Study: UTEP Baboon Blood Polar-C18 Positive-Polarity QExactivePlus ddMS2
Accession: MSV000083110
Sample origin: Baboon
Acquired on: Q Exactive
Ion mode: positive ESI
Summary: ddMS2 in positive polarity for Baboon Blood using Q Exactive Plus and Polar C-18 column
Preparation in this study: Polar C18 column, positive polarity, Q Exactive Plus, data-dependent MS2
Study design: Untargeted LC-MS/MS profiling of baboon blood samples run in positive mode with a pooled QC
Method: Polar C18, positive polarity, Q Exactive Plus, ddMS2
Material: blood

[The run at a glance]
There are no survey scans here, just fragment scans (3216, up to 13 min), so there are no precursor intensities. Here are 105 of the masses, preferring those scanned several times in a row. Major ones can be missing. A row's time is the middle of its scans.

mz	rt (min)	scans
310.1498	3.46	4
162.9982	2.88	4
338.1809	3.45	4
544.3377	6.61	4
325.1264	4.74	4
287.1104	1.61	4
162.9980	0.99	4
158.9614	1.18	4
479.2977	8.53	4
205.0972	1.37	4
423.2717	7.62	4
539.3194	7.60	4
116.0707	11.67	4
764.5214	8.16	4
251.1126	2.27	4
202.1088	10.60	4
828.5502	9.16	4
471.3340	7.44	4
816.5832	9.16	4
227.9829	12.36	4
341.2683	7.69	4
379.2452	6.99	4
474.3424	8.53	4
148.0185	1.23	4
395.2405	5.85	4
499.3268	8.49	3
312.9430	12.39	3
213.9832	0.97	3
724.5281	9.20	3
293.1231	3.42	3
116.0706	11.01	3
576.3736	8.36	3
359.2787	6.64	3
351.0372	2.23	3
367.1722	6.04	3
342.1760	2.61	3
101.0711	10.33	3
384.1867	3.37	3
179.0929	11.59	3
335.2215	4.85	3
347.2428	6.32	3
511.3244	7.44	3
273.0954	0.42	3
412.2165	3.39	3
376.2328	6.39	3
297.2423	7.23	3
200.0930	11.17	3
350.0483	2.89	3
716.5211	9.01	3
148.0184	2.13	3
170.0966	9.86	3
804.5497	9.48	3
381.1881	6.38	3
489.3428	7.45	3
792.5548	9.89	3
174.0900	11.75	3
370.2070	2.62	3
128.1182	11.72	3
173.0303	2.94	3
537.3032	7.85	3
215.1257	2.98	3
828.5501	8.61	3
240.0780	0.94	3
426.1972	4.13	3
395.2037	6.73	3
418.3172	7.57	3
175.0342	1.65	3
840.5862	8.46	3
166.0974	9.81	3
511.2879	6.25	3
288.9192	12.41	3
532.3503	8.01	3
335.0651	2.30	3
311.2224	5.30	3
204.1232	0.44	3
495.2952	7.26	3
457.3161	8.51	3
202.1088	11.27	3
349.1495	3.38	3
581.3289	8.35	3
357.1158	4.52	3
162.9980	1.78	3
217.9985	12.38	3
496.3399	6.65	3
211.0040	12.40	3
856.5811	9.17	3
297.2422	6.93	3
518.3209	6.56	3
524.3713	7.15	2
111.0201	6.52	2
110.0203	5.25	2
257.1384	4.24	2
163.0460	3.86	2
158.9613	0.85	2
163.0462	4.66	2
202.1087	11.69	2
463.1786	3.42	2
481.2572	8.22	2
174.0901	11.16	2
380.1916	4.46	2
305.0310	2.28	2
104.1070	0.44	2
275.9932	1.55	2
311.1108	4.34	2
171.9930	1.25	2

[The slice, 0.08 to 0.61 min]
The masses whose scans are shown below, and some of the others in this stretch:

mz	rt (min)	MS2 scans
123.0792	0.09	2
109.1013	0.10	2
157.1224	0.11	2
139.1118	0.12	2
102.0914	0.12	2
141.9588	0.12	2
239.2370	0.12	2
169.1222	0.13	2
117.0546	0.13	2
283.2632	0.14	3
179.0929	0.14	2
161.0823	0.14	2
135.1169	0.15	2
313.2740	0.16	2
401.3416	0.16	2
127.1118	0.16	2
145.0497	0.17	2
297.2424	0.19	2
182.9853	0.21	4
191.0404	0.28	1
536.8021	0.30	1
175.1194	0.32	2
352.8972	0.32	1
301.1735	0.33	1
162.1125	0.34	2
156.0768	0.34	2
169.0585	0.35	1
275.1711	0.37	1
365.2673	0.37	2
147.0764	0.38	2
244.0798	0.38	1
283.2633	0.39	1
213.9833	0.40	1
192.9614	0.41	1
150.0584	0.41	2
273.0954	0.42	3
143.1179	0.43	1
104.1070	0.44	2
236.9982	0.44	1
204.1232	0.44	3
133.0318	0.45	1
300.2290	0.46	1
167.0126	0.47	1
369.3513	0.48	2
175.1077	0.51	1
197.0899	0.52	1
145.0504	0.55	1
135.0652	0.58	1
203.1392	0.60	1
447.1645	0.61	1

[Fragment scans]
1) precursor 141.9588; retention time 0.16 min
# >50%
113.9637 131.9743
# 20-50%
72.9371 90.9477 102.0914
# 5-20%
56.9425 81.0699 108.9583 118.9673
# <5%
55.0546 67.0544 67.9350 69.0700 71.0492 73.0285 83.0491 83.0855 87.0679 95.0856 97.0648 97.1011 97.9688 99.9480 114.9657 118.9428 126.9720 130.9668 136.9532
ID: Reads as inorganic or metal-containing ion. Confidence 0.80.

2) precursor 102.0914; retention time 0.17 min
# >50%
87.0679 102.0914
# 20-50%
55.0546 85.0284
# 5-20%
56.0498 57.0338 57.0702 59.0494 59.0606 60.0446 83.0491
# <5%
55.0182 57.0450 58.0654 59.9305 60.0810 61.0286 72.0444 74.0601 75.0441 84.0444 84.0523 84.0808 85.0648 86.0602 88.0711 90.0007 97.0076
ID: Ion formula probably C5H12NO+. Confidence 0.80.
Peak assignments: 55.0546 C4H7+ loss of CH5NO; 56.0498 C3H6N+ loss of C2H6O; 57.0338 C3H5O+ loss of C2H7N; 57.0702 C4H9+ loss of CH3NO; 58.0654 C3H8N+ loss of C2H4O; 59.0494 C3H7O+ loss of C2H5N; 60.0446 C2H6NO+ loss of C3H6; 72.0444 C3H6NO+ loss of C2H6; 74.0601 C3H8NO+ loss of C2H4; 102.0914 C5H12NO+ (precursor)

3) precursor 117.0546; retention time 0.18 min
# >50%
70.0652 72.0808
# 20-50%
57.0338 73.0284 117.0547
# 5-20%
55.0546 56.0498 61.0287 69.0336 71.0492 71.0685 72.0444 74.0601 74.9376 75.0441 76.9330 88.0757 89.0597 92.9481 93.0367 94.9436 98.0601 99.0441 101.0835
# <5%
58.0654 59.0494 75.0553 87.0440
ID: Neutral losses: H2O to 99.0441, CO to 89.0597, CH2O2 to 71.0492, C2H4O2 to 57.0338. Low-mass fragments fit 99.0441 C5H7O2+, 89.0597 C4H9O2+, 75.0441 C3H7O2+, 73.0284 C3H5O2+, 72.0444 C3H6NO+, 71.0492 C4H7O+, 69.0336 C4H5O+, 61.0287 C2H5O2+, 57.0338 C3H5O+, 56.0498 C3H6N+, 55.0546 C4H7+. Possible markers: 89.0597 (polyethylene glycol unit).

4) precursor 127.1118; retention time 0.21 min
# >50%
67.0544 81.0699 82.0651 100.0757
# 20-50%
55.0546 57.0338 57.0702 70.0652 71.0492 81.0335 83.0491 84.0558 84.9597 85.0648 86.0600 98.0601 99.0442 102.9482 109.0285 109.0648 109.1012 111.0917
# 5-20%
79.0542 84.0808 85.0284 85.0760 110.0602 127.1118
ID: Neutral losses: H2O to 109.1012, C3H6 to 85.0648, C2H6O to 81.0699, C4H8 to 71.0492. Low-mass fragments fit 111.0917 C6H11N2+, 109.1012 C8H13+, 85.0760 C4H9N2+, 85.0648 C5H9O+, 84.0808 C5H10N+, 84.0558 C3H6N3+, 83.0491 C5H7O+, 82.0651 C5H8N+, 81.0699 C6H9+, 71.0492 C4H7O+, 70.0652 C4H8N+, 67.0544 C5H7+, 57.0702 C4H9+, 57.0338 C3H5O+, 55.0546 C4H7+. Possible markers: 70.0652 (proline immonium).

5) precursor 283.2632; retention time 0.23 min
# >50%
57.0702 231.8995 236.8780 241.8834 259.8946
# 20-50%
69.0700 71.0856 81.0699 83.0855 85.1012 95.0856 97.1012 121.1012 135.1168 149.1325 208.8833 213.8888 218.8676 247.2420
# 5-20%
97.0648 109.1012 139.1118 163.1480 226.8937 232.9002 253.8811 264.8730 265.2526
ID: Ion formula probably C18H35O2+. Confidence 0.76.
Peak assignments: 57.0702 C4H9+; 69.0700 C5H9+; 71.0856 C5H11+; 81.0699 C6H9+; 83.0855 C6H11+; 85.1012 C6H13+; 95.0856 C7H11+; 97.0648 C6H9O+; 97.1012 C7H13+; 109.1012 C8H13+; 121.1012 C9H13+; 135.1168 C10H15+; 139.1118 C9H15O+; 149.1325 C11H17+; 247.2420 C18H31+ loss of 2 H2O; 265.2526 C18H33O+ loss of H2O

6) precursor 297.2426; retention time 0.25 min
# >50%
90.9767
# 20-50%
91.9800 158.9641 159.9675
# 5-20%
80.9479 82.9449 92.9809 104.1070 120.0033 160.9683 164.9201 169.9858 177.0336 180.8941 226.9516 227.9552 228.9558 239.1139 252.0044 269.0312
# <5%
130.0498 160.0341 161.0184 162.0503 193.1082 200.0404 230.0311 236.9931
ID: Composition C18H33O3+; not identified further. This scan alone may not settle the call. Some main peaks are unassigned, so the spectrum may be mixed.

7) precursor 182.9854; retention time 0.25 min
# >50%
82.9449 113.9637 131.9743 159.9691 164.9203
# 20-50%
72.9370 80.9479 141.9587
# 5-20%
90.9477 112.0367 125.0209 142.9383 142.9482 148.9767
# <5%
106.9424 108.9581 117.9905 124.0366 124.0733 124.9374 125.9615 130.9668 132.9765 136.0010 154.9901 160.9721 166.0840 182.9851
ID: Reads as inorganic or metal-containing ion. Confidence 0.65.

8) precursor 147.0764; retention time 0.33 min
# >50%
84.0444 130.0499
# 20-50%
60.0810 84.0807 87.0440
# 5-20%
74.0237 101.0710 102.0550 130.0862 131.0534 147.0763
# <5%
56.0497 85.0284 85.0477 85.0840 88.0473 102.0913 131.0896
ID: [M+H]+ of C5H10N2O3, probably Glutamine, NC(=O)CCC(N)C(=O)O. Confidence 0.88. Class: Carboxylic acids and derivatives.
Peak assignments: 60.0810 C3H10N+ loss of C2HNO3; 74.0237 C2H4NO2+ loss of C3H7NO; 84.0444 C4H6NO+ loss of CH5NO2; 87.0440 C4H7O2+ loss of CH4N2O; 101.0710 C4H9N2O+ loss of CH2O2; 102.0550 C4H8NO2+ loss of CH3NO; 130.0499 C5H8NO3+ loss of NH3; 147.0763 C5H11N2O3+ (precursor)
Candidates for C5H10N2O3 [M+H]+, with the chance of each: 0.88 Glutamine, NC(=O)CCC(N)C(=O)O; 0.12 other

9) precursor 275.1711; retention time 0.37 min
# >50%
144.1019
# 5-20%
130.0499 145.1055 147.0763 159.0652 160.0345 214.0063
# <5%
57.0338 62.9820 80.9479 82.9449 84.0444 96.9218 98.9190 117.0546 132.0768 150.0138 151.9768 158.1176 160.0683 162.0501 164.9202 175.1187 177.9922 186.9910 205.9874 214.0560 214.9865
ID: Low-mass fragments fit 147.0763 C5H11N2O3+, 144.1019 C7H14NO2+, 130.0499 C5H8NO3+. Formula candidates: C11H23N4O4+ 0.16.

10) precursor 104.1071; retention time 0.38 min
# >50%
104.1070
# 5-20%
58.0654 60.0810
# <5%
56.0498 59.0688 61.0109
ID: Tentatively Choline, C[N+](C)(C)CCO or a related isomer (C5H14NO, [M]+). Confidence 0.62.
Peak assignments: 58.0654 C3H8N+ loss of C2H6O; 60.0810 C3H10N+ loss of C2H4O; 104.1070 C5H14NO+ (precursor)
Candidates for C5H14NO [M]+, with the chance of each: 0.46 Choline, C[N+](C)(C)CCO; 0.54 other

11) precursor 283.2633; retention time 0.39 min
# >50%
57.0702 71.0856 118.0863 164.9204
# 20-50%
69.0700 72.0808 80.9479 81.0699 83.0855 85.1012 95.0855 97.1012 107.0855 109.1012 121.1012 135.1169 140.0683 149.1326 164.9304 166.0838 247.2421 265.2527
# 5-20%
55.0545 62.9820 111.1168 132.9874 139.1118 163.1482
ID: Composition C18H35O2+; not identified further. Confidence 1.00.
Peak assignments: 55.0545 C4H7+; 57.0702 C4H9+; 69.0700 C5H9+; 71.0856 C5H11+; 81.0699 C6H9+; 83.0855 C6H11+; 85.1012 C6H13+; 95.0855 C7H11+; 97.1012 C7H13+; 107.0855 C8H11+; 109.1012 C8H13+; 111.1168 C8H15+; 121.1012 C9H13+; 135.1169 C10H15+; 139.1118 C9H15O+; 149.1326 C11H17+; 247.2421 C18H31+ loss of 2 H2O; 265.2527 C18H33O+ loss of H2O

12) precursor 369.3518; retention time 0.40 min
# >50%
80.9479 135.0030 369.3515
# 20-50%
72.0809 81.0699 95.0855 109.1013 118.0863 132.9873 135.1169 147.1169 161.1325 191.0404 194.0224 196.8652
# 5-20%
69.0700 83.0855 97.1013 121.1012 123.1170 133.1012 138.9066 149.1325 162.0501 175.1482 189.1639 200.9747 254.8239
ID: Ion formula probably C27H45+.

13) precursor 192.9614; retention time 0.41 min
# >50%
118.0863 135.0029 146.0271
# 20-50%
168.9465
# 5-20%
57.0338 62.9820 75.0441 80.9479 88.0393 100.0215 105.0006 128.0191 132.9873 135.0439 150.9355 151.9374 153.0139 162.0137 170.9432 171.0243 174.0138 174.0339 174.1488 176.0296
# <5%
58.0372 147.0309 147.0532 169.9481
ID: No confident match or formula.

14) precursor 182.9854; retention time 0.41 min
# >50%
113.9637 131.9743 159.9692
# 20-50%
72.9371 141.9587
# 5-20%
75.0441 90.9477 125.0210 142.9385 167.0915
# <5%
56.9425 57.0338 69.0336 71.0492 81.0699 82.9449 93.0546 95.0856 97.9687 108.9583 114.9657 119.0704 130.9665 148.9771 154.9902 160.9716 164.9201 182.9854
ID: Reads as inorganic or metal-containing ion. Confidence 0.80.

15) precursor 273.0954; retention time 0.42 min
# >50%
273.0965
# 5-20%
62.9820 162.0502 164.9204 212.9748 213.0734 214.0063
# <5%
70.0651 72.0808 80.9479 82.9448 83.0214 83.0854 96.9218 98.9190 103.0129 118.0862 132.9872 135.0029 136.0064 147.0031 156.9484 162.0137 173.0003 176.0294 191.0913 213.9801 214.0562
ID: Neutral losses: C2H4O2 to 213.0734. Low-mass fragments fit 118.0862 C5H12NO2+, 72.0808 C4H10N+.

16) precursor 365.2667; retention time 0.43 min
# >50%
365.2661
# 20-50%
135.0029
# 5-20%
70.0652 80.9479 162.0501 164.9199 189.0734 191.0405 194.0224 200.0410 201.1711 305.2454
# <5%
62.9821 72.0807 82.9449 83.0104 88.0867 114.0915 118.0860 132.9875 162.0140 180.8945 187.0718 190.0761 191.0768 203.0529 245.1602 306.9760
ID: Neutral losses: C2H4O2 to 305.2454. Low-mass fragments fit 118.0860 C5H12NO2+, 114.0915 C6H12NO+, 88.0867 C3H10N3+, 72.0807 C4H10N+, 70.0652 C4H8N+. Possible markers: 70.0652 (proline immonium).

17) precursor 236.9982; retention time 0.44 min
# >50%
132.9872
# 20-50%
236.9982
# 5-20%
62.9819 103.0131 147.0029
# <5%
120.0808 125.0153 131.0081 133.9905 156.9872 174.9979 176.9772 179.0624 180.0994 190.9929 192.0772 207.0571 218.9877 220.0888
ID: Formula candidates: C7H10O5PS+ 0.10.

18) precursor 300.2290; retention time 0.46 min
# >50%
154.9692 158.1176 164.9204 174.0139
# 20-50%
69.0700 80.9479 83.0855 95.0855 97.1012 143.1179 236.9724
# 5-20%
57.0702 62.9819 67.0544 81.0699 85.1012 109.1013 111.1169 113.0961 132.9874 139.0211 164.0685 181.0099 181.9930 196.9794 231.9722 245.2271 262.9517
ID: Low-mass fragments fit 158.1176 C8H16NO2+, 143.1179 C7H15N2O+, 113.0961 C7H13O+, 111.1169 C8H15+, 109.1013 C8H13+, 97.1012 C7H13+, 95.0855 C7H11+, 85.1012 C6H13+, 83.0855 C6H11+, 81.0699 C6H9+, 69.0700 C5H9+, 67.0544 C5H7+, 57.0702 C4H9+.

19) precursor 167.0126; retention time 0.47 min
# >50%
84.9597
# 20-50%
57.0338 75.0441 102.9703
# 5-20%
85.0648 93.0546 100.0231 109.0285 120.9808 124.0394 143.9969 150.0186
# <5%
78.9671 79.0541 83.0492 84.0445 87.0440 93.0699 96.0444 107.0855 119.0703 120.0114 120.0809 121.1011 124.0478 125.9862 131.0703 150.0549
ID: Reads as inorganic or metal-containing ion. This scan alone may not settle the call. Confidence 0.78.

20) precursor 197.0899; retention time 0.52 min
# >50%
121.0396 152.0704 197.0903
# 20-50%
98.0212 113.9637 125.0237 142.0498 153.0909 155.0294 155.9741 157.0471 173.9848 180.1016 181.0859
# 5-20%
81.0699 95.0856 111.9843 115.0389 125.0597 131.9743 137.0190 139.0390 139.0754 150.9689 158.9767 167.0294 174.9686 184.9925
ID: Composition C7H14N2NaO3+; not identified further. Another ion of the same compound would help confirm this. Some main peaks are unassigned, so the spectrum may be mixed.

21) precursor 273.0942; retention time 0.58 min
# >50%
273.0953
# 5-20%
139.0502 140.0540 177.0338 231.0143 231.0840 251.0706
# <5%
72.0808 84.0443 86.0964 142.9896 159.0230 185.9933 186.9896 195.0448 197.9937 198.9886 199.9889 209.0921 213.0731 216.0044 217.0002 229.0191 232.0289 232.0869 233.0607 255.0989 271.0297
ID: Probably not a sample metabolite as such: calcium adduct ion, CaC10H21N2O2S+. Confidence 0.55.

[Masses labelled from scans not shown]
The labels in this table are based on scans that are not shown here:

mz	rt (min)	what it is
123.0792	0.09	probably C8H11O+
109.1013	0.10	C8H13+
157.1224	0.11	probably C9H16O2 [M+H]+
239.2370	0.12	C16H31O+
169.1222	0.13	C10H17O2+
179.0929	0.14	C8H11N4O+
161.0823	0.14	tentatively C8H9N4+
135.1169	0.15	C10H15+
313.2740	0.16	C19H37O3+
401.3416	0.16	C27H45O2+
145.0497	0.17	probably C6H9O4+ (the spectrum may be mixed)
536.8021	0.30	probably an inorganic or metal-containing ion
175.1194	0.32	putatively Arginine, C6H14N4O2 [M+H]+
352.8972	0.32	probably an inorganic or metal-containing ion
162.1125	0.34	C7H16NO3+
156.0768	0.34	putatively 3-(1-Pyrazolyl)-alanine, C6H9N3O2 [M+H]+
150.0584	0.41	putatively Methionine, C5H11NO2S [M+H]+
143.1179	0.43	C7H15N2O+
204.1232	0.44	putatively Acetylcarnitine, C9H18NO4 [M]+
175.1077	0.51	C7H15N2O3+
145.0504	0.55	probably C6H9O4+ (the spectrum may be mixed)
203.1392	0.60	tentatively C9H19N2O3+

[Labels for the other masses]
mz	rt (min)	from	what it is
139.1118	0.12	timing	probably [M+H-H2O]+ of the molecule that gives 157.1224 (C9H16O2)
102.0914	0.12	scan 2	tentatively C5H12NO+
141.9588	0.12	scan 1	probably an inorganic or metal-containing ion
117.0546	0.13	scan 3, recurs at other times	not assigned (perhaps background, or a peak's tail)
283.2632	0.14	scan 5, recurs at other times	tentatively C18H35O2+ (perhaps background, or a peak's tail)
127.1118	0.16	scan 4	not assigned
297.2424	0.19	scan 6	probably C18H33O3+ (the spectrum may be mixed)
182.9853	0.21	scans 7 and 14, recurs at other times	probably an inorganic or metal-containing ion (perhaps background, or a peak's tail)
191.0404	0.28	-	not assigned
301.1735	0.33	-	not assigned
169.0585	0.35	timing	probably [M+Na]+ of the molecule that gives 147.0764 (likely Glutamine)
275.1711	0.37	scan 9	not assigned
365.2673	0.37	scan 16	not assigned
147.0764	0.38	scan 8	likely Glutamine, C5H10N2O3 [M+H]+
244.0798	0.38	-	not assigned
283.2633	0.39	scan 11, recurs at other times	C18H35O2+ (perhaps background, or a peak's tail)
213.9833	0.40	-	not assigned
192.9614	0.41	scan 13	not assigned
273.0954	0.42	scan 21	probably a calcium adduct ion
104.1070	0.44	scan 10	tentatively Choline or an isomer, C5H14NO [M]+
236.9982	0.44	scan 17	not assigned
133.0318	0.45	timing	probably [M+H-NH3]+ of the molecule that gives 150.0584 (putatively Methionine)
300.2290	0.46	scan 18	not assigned
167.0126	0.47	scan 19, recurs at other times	probably an inorganic or metal-containing ion (perhaps background, or a peak's tail)
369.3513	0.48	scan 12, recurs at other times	tentatively C27H45+ (perhaps background, or a peak's tail)
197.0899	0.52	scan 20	probably C7H14N2NaO3+ (the spectrum may be mixed)
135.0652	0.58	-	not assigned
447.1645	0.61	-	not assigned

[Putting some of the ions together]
- At 0.11 min, 2 masses probably come from one molecule, C9H16O2: 157.1224 [M+H]+ and 139.1118 [M+H-H2O]+.
- At 0.38 min, 2 masses probably come from one molecule, likely Glutamine (C5H10N2O3): 147.0764 [M+H]+ and 169.0585 [M+Na]+.
- At 0.41 min, 2 masses probably come from one molecule, putatively Methionine (C5H11NO2S): 150.0584 [M+H]+ and 133.0318 [M+H-NH3]+.